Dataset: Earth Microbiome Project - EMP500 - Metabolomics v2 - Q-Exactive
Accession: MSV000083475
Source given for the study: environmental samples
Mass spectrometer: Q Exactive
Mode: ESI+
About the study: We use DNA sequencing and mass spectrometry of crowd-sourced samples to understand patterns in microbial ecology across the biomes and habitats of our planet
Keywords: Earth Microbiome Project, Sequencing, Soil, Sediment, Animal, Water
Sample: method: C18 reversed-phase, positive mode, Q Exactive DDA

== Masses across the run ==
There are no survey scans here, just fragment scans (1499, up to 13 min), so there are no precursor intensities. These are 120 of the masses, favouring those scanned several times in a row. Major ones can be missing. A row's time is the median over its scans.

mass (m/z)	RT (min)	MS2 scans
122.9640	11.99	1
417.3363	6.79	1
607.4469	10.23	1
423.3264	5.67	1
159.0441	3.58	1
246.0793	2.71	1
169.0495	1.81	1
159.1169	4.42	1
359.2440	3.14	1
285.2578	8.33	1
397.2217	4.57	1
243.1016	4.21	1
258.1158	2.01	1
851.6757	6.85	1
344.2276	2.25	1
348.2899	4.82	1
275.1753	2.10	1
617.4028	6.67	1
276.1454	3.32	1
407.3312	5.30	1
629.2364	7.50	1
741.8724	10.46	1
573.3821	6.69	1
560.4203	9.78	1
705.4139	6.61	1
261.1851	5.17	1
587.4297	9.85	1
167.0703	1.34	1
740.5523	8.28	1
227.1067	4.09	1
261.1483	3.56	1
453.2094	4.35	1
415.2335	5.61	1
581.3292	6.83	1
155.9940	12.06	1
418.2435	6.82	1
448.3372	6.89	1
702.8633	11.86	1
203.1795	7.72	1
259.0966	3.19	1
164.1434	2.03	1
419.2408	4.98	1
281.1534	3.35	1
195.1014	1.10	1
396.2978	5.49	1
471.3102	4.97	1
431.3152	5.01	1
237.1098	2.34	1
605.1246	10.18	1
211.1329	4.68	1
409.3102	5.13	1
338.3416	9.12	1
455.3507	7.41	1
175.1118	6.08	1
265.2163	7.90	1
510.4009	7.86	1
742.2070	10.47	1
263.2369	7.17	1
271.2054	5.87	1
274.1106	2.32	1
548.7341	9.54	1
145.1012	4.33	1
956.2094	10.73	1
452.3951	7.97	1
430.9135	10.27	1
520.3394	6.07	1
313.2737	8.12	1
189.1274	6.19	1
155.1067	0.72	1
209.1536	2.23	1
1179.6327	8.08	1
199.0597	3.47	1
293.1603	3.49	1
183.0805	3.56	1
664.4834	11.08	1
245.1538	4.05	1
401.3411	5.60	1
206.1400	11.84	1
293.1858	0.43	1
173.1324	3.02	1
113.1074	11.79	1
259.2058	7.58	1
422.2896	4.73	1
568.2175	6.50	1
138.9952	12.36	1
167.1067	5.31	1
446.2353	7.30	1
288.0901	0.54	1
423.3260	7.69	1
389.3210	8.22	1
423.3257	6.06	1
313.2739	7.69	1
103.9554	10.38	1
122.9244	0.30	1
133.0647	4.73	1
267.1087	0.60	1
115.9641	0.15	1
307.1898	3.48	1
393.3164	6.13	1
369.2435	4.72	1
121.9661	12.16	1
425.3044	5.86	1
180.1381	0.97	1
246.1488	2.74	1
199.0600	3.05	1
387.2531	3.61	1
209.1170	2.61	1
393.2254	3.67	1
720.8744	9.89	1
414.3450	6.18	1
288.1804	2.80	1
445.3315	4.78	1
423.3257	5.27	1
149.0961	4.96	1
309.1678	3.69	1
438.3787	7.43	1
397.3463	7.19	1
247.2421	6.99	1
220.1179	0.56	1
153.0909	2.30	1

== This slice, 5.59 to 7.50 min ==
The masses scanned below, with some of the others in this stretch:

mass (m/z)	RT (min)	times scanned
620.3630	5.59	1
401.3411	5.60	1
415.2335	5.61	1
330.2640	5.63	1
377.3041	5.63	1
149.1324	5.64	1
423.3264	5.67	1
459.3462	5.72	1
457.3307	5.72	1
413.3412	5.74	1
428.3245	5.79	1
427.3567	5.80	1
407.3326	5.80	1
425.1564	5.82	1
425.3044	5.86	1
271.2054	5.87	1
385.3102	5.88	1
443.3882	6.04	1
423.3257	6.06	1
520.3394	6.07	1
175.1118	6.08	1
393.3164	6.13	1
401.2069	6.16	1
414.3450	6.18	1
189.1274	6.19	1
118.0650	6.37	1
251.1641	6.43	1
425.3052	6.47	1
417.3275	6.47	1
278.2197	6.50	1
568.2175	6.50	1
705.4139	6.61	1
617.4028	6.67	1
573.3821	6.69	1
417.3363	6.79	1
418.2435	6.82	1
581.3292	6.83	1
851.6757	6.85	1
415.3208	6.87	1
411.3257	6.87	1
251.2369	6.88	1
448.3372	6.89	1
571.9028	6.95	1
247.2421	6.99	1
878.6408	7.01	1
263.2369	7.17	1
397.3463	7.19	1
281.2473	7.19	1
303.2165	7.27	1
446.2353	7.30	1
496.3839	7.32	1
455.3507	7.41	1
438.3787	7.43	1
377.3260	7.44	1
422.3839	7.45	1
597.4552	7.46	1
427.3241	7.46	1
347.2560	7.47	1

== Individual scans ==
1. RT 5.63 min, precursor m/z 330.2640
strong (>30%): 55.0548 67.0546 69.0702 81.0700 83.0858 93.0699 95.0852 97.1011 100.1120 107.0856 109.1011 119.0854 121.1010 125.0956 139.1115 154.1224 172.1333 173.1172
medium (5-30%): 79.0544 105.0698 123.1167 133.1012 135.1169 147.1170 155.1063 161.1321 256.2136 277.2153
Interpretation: The ion is C18H36NO4+.
Fragment ions:
  55.0548 C4H7+
  67.0546 C5H7+
  69.0702 C5H9+
  79.0544 C6H7+
  81.0700 C6H9+
  83.0858 C6H11+
  93.0699 C7H9+
  95.0852 C7H11+
  97.1011 C7H13+
  105.0698 C8H9+
  107.0856 C8H11+
  109.1011 C8H13+
  119.0854 C9H11+
  123.1167 C9H15+
  125.0956 C8H13O+
  139.1115 C9H15O+
  154.1224 C9H16NO+
  155.1063 C9H15O2+
  161.1321 C12H17+
  172.1333 C9H18NO2+
  173.1172 C9H17O3+
  277.2153 C18H29O2+ (loss of 2 H2O + NH3)

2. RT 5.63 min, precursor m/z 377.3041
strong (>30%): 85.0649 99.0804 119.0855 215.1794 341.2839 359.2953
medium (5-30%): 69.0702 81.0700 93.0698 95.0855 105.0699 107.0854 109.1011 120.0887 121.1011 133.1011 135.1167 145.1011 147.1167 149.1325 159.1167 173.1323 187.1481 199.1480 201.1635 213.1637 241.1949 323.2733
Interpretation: The ion is C24H41O3+. Likely class: Steroids and steroid derivatives.
Fragment ions:
  69.0702 C5H9+
  81.0700 C6H9+
  85.0649 C5H9O+
  93.0698 C7H9+
  95.0855 C7H11+
  99.0804 C6H11O+
  105.0699 C8H9+
  107.0854 C8H11+
  109.1011 C8H13+
  119.0855 C9H11+
  149.1325 C11H17+
  159.1167 C12H15+
  173.1323 C13H17+
  187.1481 C14H19+
  199.1480 C15H19+
  201.1635 C15H21+
  215.1794 C16H23+
  323.2733 C24H35+ (loss of 3 H2O)
  341.2839 C24H37O+ (loss of 2 H2O)
  359.2953 C24H39O2+ (loss of H2O)

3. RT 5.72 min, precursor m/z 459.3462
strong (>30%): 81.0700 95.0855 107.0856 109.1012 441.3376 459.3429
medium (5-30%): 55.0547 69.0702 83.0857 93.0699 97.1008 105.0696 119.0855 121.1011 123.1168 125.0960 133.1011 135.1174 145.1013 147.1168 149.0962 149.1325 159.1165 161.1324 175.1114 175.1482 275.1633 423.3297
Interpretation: Level 3: related to the [M+H-H2O]+ ion of cholestan-6-oxo-3,5-diol (LMST01010126), CC(C)CCCC(C)C1CCC2C3CC(=O)C4(O)CC(O)CCC4(C)C3CCC12C, with +C2H2O2 (+58.0055 Da). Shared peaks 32, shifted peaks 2. Ion formula C29H47O4+. The formula is firmer than the structure.
Fragment ions:
  55.0547 C4H7+
  69.0702 C5H9+
  81.0700 C6H9+
  83.0857 C6H11+
  93.0699 C7H9+
  95.0855 C7H11+
  97.1008 C7H13+
  105.0696 C8H9+
  107.0856 C8H11+
  109.1012 C8H13+
  119.0855 C9H11+
  123.1168 C9H15+
  149.1325 C11H17+
  159.1165 C12H15+
  161.1324 C12H17+
  175.1114 C12H15O+
  441.3376 C29H45O3+ (loss of H2O)
  459.3429 precursor

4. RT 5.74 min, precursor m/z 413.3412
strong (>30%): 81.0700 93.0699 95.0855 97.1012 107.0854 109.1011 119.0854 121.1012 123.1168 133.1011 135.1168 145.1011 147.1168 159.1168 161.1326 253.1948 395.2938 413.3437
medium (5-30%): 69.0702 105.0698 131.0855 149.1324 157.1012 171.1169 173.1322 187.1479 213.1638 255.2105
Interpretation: Ion formula probably C28H45O2+.
Fragment ions:
  69.0702 C5H9+
  81.0700 C6H9+
  93.0699 C7H9+
  95.0855 C7H11+
  97.1012 C7H13+
  105.0698 C8H9+
  107.0854 C8H11+
  109.1011 C8H13+
  119.0854 C9H11+
  123.1168 C9H15+
  131.0855 C10H11+
  149.1324 C11H17+
  157.1012 C12H13+
  159.1168 C12H15+
  161.1326 C12H17+
  171.1169 C13H15+
  173.1322 C13H17+
  187.1479 C14H19+
  213.1638 C16H21+
  253.1948 C19H25+
  255.2105 C19H27+
  413.3437 precursor

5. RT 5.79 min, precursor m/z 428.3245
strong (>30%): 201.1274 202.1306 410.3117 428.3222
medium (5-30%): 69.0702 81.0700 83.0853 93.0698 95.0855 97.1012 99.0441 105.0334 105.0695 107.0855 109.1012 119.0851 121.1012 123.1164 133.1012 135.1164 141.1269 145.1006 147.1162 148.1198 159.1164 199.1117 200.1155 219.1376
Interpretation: Ion formula probably C28H43O3+. What was isolated is the M+1 isotope of that ion.

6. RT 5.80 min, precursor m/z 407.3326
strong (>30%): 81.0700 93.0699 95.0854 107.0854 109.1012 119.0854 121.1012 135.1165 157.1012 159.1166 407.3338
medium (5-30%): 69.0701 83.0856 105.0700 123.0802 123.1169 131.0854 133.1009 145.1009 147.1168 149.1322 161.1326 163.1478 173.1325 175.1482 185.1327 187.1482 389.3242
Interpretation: Fragments with one fitting formula: 173.1325 C13H17+, 163.1478 C12H19+, 161.1326 C12H17+, 159.1166 C12H15+, 157.1012 C12H13+, 149.1322 C11H17+, 131.0854 C10H11+, 123.1169 C9H15+, 123.0802 C8H11O+, 119.0854 C9H11+, 109.1012 C8H13+, 107.0854 C8H11+, 105.0700 C8H9+, 95.0854 C7H11+, 93.0699 C7H9+, 83.0856 C6H11+, 81.0700 C6H9+, 69.0701 C5H9+. No confident formula. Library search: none.

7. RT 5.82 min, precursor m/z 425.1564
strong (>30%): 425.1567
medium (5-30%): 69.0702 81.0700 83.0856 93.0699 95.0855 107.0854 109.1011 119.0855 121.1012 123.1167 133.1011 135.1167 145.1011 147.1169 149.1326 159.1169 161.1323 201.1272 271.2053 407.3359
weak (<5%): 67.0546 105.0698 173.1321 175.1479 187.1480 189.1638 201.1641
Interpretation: Ion formula probably C22H26NaO7+. This ion alone may not settle the call.
Fragment ions:
  67.0546 C5H7+
  69.0702 C5H9+
  81.0700 C6H9+
  83.0856 C6H11+
  93.0699 C7H9+
  95.0855 C7H11+
  105.0698 C8H9+
  107.0854 C8H11+
  109.1011 C8H13+
  119.0855 C9H11+
  123.1167 C9H15+
  149.1326 C11H17+
  159.1169 C12H15+
  161.1323 C12H17+
  173.1321 C13H17+
  175.1479 C13H19+
  187.1480 C14H19+
  189.1638 C14H21+
  201.1272 C14H17O+
  201.1641 C15H21+
  425.1567 precursor

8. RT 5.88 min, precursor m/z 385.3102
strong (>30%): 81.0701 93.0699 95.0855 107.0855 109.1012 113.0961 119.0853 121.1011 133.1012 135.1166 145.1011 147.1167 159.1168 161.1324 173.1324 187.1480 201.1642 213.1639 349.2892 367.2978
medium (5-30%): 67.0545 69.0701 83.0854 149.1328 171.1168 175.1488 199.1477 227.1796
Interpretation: Neutral losses: 2 H2O to 349.2892. Fragments with one fitting formula: 173.1324 C13H17+, 171.1168 C13H15+, 161.1324 C12H17+, 159.1168 C12H15+, 149.1328 C11H17+, 119.0853 C9H11+, 113.0961 C7H13O+, 109.1012 C8H13+, 107.0855 C8H11+, 95.0855 C7H11+, 93.0699 C7H9+, 83.0854 C6H11+, 81.0701 C6H9+, 69.0701 C5H9+, 67.0545 C5H7+. No confident formula. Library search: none.

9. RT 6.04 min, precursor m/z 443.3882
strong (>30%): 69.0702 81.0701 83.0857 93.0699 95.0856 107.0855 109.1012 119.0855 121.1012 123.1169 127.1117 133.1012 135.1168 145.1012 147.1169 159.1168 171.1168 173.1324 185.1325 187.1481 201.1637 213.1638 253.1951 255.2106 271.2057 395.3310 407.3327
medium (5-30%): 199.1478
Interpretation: C30H51O2+; most likely C30H50O2 as [M+H]+. No structure assigned.
Fragment ions:
  69.0702 C5H9+
  81.0701 C6H9+
  83.0857 C6H11+
  93.0699 C7H9+
  95.0856 C7H11+
  107.0855 C8H11+
  109.1012 C8H13+
  119.0855 C9H11+
  123.1169 C9H15+
  127.1117 C8H15O+
  159.1168 C12H15+
  171.1168 C13H15+
  173.1324 C13H17+
  185.1325 C14H17+
  187.1481 C14H19+
  199.1478 C15H19+
  201.1637 C15H21+
  213.1638 C16H21+
  255.2106 C19H27+
  271.2057 C19H27O+
  395.3310 C28H43O+

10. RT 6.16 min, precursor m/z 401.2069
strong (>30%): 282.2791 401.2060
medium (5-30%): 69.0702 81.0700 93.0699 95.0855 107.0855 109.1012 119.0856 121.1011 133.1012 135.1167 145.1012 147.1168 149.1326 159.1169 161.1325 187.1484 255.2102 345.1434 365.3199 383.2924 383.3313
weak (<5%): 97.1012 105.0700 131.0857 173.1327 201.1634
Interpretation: Fragments with one fitting formula: 161.1325 C12H17+, 159.1169 C12H15+, 149.1326 C11H17+, 119.0856 C9H11+, 109.1012 C8H13+, 107.0855 C8H11+, 95.0855 C7H11+, 93.0699 C7H9+, 81.0700 C6H9+, 69.0702 C5H9+. No confident formula. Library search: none.

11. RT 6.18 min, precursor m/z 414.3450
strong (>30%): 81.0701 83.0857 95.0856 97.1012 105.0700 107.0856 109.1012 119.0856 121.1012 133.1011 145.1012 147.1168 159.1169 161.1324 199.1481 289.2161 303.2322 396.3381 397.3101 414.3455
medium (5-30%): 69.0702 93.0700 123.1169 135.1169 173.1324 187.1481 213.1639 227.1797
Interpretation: Fragments with one fitting formula: 173.1324 C13H17+, 161.1324 C12H17+, 159.1169 C12H15+, 123.1169 C9H15+, 119.0856 C9H11+, 109.1012 C8H13+, 107.0856 C8H11+, 105.0700 C8H9+, 97.1012 C7H13+, 95.0856 C7H11+, 93.0700 C7H9+, 83.0857 C6H11+, 81.0701 C6H9+, 69.0702 C5H9+. No confident formula. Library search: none.

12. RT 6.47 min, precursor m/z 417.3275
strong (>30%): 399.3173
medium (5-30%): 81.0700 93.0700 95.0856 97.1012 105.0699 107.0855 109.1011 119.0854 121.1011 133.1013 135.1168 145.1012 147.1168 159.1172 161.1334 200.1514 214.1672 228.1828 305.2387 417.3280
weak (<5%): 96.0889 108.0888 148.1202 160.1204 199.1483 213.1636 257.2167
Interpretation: Neutral losses: H2O to 399.3173. Fragments with one fitting formula: 159.1172 C12H15+, 119.0854 C9H11+, 109.1011 C8H13+, 107.0855 C8H11+, 105.0699 C8H9+, 97.1012 C7H13+, 95.0856 C7H11+, 93.0700 C7H9+, 81.0700 C6H9+. No confident formula. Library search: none.

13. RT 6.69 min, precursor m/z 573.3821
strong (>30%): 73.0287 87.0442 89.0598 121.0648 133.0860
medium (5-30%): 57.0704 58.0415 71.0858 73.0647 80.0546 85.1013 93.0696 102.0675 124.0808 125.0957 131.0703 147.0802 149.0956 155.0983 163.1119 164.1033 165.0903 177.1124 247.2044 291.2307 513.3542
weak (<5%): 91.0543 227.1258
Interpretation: Ion formula probably C31H57O7S+.
Fragment ions:
  57.0704 C4H9+
  71.0858 C5H11+
  73.0287 C3H5O2+
  73.0647 C4H9O+
  85.1013 C6H13+
  87.0442 C4H7O2+
  91.0543 C7H7+
  93.0696 C7H9+
  121.0648 C8H9O+
  125.0957 C8H13O+
  131.0703 C6H11O3+
  147.0802 C10H11O+
  149.0956 C10H13O+
  163.1119 C11H15O+
  165.0903 C10H13O2+

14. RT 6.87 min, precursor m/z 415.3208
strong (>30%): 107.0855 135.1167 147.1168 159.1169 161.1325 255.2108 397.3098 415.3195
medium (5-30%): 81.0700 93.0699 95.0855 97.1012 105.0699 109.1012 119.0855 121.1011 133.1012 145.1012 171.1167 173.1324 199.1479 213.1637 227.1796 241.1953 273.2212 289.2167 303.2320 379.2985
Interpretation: The ion is C27H43O3+. Likely class: Steroids and steroid derivatives.
Fragment ions:
  81.0700 C6H9+
  93.0699 C7H9+
  95.0855 C7H11+
  97.1012 C7H13+
  105.0699 C8H9+
  107.0855 C8H11+
  109.1012 C8H13+
  119.0855 C9H11+
  159.1169 C12H15+
  161.1325 C12H17+
  171.1167 C13H15+
  173.1324 C13H17+
  199.1479 C15H19+
  213.1637 C16H21+
  227.1796 C17H23+
  241.1953 C18H25+
  255.2108 C19H27+
  273.2212 C19H29O+
  289.2167 C19H29O2+
  303.2320 C20H31O2+
  379.2985 C27H39O+ (loss of 2 H2O)
  397.3098 C27H41O2+ (loss of H2O)
  415.3195 precursor

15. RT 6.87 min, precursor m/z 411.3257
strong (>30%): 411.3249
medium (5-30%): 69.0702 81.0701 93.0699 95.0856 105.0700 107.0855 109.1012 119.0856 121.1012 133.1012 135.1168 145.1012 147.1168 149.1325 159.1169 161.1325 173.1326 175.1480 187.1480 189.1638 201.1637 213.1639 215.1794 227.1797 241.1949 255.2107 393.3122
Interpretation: The ion is C28H43O2+. Likely class: Steroids and steroid derivatives.
Fragment ions:
  69.0702 C5H9+
  81.0701 C6H9+
  93.0699 C7H9+
  95.0856 C7H11+
  105.0700 C8H9+
  107.0855 C8H11+
  109.1012 C8H13+
  119.0856 C9H11+
  149.1325 C11H17+
  159.1169 C12H15+
  161.1325 C12H17+
  173.1326 C13H17+
  175.1480 C13H19+
  187.1480 C14H19+
  189.1638 C14H21+
  201.1637 C15H21+
  213.1639 C16H21+
  215.1794 C16H23+
  227.1797 C17H23+
  241.1949 C18H25+
  255.2107 C19H27+
  411.3249 precursor

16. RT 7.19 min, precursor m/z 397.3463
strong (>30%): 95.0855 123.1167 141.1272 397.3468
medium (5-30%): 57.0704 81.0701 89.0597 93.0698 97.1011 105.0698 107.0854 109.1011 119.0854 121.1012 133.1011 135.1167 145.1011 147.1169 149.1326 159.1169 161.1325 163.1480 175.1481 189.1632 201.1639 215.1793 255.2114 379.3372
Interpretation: The ion is C28H45O+. Likely class: Steroids and steroid derivatives.
Fragment ions:
  57.0704 C4H9+
  81.0701 C6H9+
  93.0698 C7H9+
  95.0855 C7H11+
  97.1011 C7H13+
  105.0698 C8H9+
  107.0854 C8H11+
  109.1011 C8H13+
  119.0854 C9H11+
  123.1167 C9H15+
  141.1272 C9H17O+
  149.1326 C11H17+
  159.1169 C12H15+
  161.1325 C12H17+
  163.1480 C12H19+
  175.1481 C13H19+
  189.1632 C14H21+
  201.1639 C15H21+
  215.1793 C16H23+
  255.2114 C19H27+
  397.3468 precursor
Candidates for C28H46O2 [M+H-H2O]+, with the chance of each:
  CC(CCC(=O)C(C)(C)C)C1CCC2C3CC=C4CC(O)CCC4(C)C3CCC12C (0.20)
  CC(C)CC(=O)CCC(C)C1CCC2C3CC=C4CC(O)CCC4(C)C3CCC12C (0.03)
  other (0.77)

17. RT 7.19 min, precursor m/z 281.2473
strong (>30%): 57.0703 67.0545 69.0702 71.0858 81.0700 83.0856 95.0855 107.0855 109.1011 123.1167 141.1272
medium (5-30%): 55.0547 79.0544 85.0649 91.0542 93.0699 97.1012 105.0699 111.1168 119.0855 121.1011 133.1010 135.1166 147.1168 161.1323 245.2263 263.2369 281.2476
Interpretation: The ion is C18H33O2+. Likely class: Fatty Acyls.
Fragment ions:
  55.0547 C4H7+
  57.0703 C4H9+
  67.0545 C5H7+
  69.0702 C5H9+
  71.0858 C5H11+
  79.0544 C6H7+
  81.0700 C6H9+
  83.0856 C6H11+
  85.0649 C5H9O+
  91.0542 C7H7+
  93.0699 C7H9+
  95.0855 C7H11+
  97.1012 C7H13+
  105.0699 C8H9+
  107.0855 C8H11+
  109.1011 C8H13+
  111.1168 C8H15+
  119.0855 C9H11+
  123.1167 C9H15+
  141.1272 C9H17O+
  245.2263 C18H29+ (loss of 2 H2O)
  263.2369 C18H31O+ (loss of H2O)
  281.2476 precursor

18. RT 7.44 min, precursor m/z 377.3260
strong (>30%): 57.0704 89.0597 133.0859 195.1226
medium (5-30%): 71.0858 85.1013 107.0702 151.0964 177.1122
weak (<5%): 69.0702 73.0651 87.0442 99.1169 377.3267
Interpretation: [M+H]+ of C21H44O5; a weak lead is 2-[2-[2-(2-tridecoxyethoxy)ethoxy]ethoxy]ethanol, CCCCCCCCCCCCCOCCOCCOCCOCCO or something close to it. Likely class: Organooxygen compounds.
Fragment ions:
  57.0704 C4H9+
  71.0858 C5H11+
  85.1013 C6H13+
  107.0702 C4H11O3+
  151.0964 C6H15O4+
  195.1226 C8H19O5+
  377.3267 precursor

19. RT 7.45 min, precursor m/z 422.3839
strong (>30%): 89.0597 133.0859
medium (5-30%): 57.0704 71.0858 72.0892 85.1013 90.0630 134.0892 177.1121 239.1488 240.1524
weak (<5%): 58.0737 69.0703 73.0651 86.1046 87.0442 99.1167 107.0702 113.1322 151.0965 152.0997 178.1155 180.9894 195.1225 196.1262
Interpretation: [M+NH4]+ of C23H48O5; a weak lead is 2-[2-[2-(2-pentadecoxyethoxy)ethoxy]ethoxy]ethanol, CCCCCCCCCCCCCCCOCCOCCOCCOCCO or something close to it. Likely class: Organooxygen compounds.
Fragment ions:
  57.0704 C4H9+
  71.0858 C5H11+
  85.1013 C6H13+

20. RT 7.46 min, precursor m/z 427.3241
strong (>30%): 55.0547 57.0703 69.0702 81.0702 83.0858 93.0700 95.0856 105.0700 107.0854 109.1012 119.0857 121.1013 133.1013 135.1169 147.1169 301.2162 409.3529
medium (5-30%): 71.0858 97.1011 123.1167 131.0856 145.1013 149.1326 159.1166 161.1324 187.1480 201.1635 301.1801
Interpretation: Fragments with one fitting formula: 161.1324 C12H17+, 159.1166 C12H15+, 149.1326 C11H17+, 131.0856 C10H11+, 123.1167 C9H15+, 119.0857 C9H11+, 109.1012 C8H13+, 107.0854 C8H11+, 105.0700 C8H9+, 97.1011 C7H13+, 95.0856 C7H11+, 93.0700 C7H9+, 83.0858 C6H11+, 81.0702 C6H9+, 71.0858 C5H11+, 69.0702 C5H9+, 57.0703 C4H9+, 55.0547 C4H7+. No confident formula. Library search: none.

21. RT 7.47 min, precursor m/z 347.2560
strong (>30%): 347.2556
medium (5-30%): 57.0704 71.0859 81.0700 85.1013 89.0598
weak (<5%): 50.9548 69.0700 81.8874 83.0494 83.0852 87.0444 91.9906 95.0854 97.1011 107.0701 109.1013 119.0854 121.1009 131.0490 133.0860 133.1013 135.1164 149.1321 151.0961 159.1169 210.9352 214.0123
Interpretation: Ion formula probably C20H36NaO3+. This ion alone may not settle the call.
Fragment ions:
  57.0704 C4H9+
  69.0700 C5H9+
  71.0859 C5H11+
  81.0700 C6H9+
  83.0494 C5H7O+
  83.0852 C6H11+
  85.1013 C6H13+
  87.0444 C4H7O2+
  95.0854 C7H11+
  97.1011 C7H13+
  107.0701 C4H11O3+
  109.1013 C8H13+
  119.0854 C9H11+
  149.1321 C11H17+
  159.1169 C12H15+
  347.2556 precursor

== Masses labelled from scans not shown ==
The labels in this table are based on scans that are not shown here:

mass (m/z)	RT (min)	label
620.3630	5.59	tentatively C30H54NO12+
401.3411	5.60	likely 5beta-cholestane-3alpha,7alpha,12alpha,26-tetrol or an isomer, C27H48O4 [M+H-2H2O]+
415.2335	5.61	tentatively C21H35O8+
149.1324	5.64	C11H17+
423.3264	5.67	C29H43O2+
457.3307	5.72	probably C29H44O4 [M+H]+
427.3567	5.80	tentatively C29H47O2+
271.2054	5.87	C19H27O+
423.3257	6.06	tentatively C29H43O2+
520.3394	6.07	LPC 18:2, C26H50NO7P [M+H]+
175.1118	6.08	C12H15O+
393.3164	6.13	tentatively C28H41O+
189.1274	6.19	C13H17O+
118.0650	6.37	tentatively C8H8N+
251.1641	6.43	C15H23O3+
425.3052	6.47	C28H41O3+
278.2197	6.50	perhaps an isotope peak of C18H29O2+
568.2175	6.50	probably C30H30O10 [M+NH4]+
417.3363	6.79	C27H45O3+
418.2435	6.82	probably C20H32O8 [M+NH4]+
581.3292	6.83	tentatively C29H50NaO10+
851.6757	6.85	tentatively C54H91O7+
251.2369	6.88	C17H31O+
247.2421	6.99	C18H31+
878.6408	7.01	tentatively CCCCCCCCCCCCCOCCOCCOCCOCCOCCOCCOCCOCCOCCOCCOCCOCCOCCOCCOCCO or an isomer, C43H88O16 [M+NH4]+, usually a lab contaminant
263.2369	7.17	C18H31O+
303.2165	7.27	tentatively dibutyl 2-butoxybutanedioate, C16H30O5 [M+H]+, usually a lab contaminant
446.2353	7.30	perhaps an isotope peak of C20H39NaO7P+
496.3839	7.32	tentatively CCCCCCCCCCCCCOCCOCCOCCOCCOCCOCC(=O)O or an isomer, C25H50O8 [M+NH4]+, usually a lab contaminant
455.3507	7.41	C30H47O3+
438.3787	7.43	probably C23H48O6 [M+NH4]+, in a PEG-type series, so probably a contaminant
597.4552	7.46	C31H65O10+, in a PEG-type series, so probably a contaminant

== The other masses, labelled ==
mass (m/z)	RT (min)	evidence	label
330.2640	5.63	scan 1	C18H36NO4+
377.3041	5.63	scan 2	C24H41O3+
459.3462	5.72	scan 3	C29H47O4+
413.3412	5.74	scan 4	tentatively C28H45O2+
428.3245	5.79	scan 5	perhaps an isotope peak of C28H43O3+
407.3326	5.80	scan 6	unassigned
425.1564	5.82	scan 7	tentatively C22H26NaO7+
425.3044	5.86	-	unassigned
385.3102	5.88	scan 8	unassigned
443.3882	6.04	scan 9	probably C30H50O2 [M+H]+
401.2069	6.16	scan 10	unassigned
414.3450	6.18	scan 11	unassigned
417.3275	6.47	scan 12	unassigned
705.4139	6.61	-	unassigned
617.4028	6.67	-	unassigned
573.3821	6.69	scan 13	tentatively C31H57O7S+
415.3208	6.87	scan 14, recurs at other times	C27H43O3+ (perhaps background, or a peak's tail)
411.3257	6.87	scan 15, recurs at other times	C28H43O2+ (perhaps background, or a peak's tail)
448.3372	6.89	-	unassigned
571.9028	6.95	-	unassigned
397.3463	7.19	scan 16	C28H45O+
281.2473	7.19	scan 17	C18H33O2+
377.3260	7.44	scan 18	tentatively 2-[2-[2-(2-tridecoxyethoxy)ethoxy]ethoxy]ethanol or an isomer, C21H44O5 [M+H]+, usually a lab contaminant
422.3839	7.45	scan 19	tentatively 2-[2-[2-(2-pentadecoxyethoxy)ethoxy]ethoxy]ethanol or an isomer, C23H48O5 [M+NH4]+, usually a lab contaminant
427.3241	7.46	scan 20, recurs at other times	unassigned (perhaps background, or a peak's tail)
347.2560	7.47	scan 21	tentatively C20H36NaO3+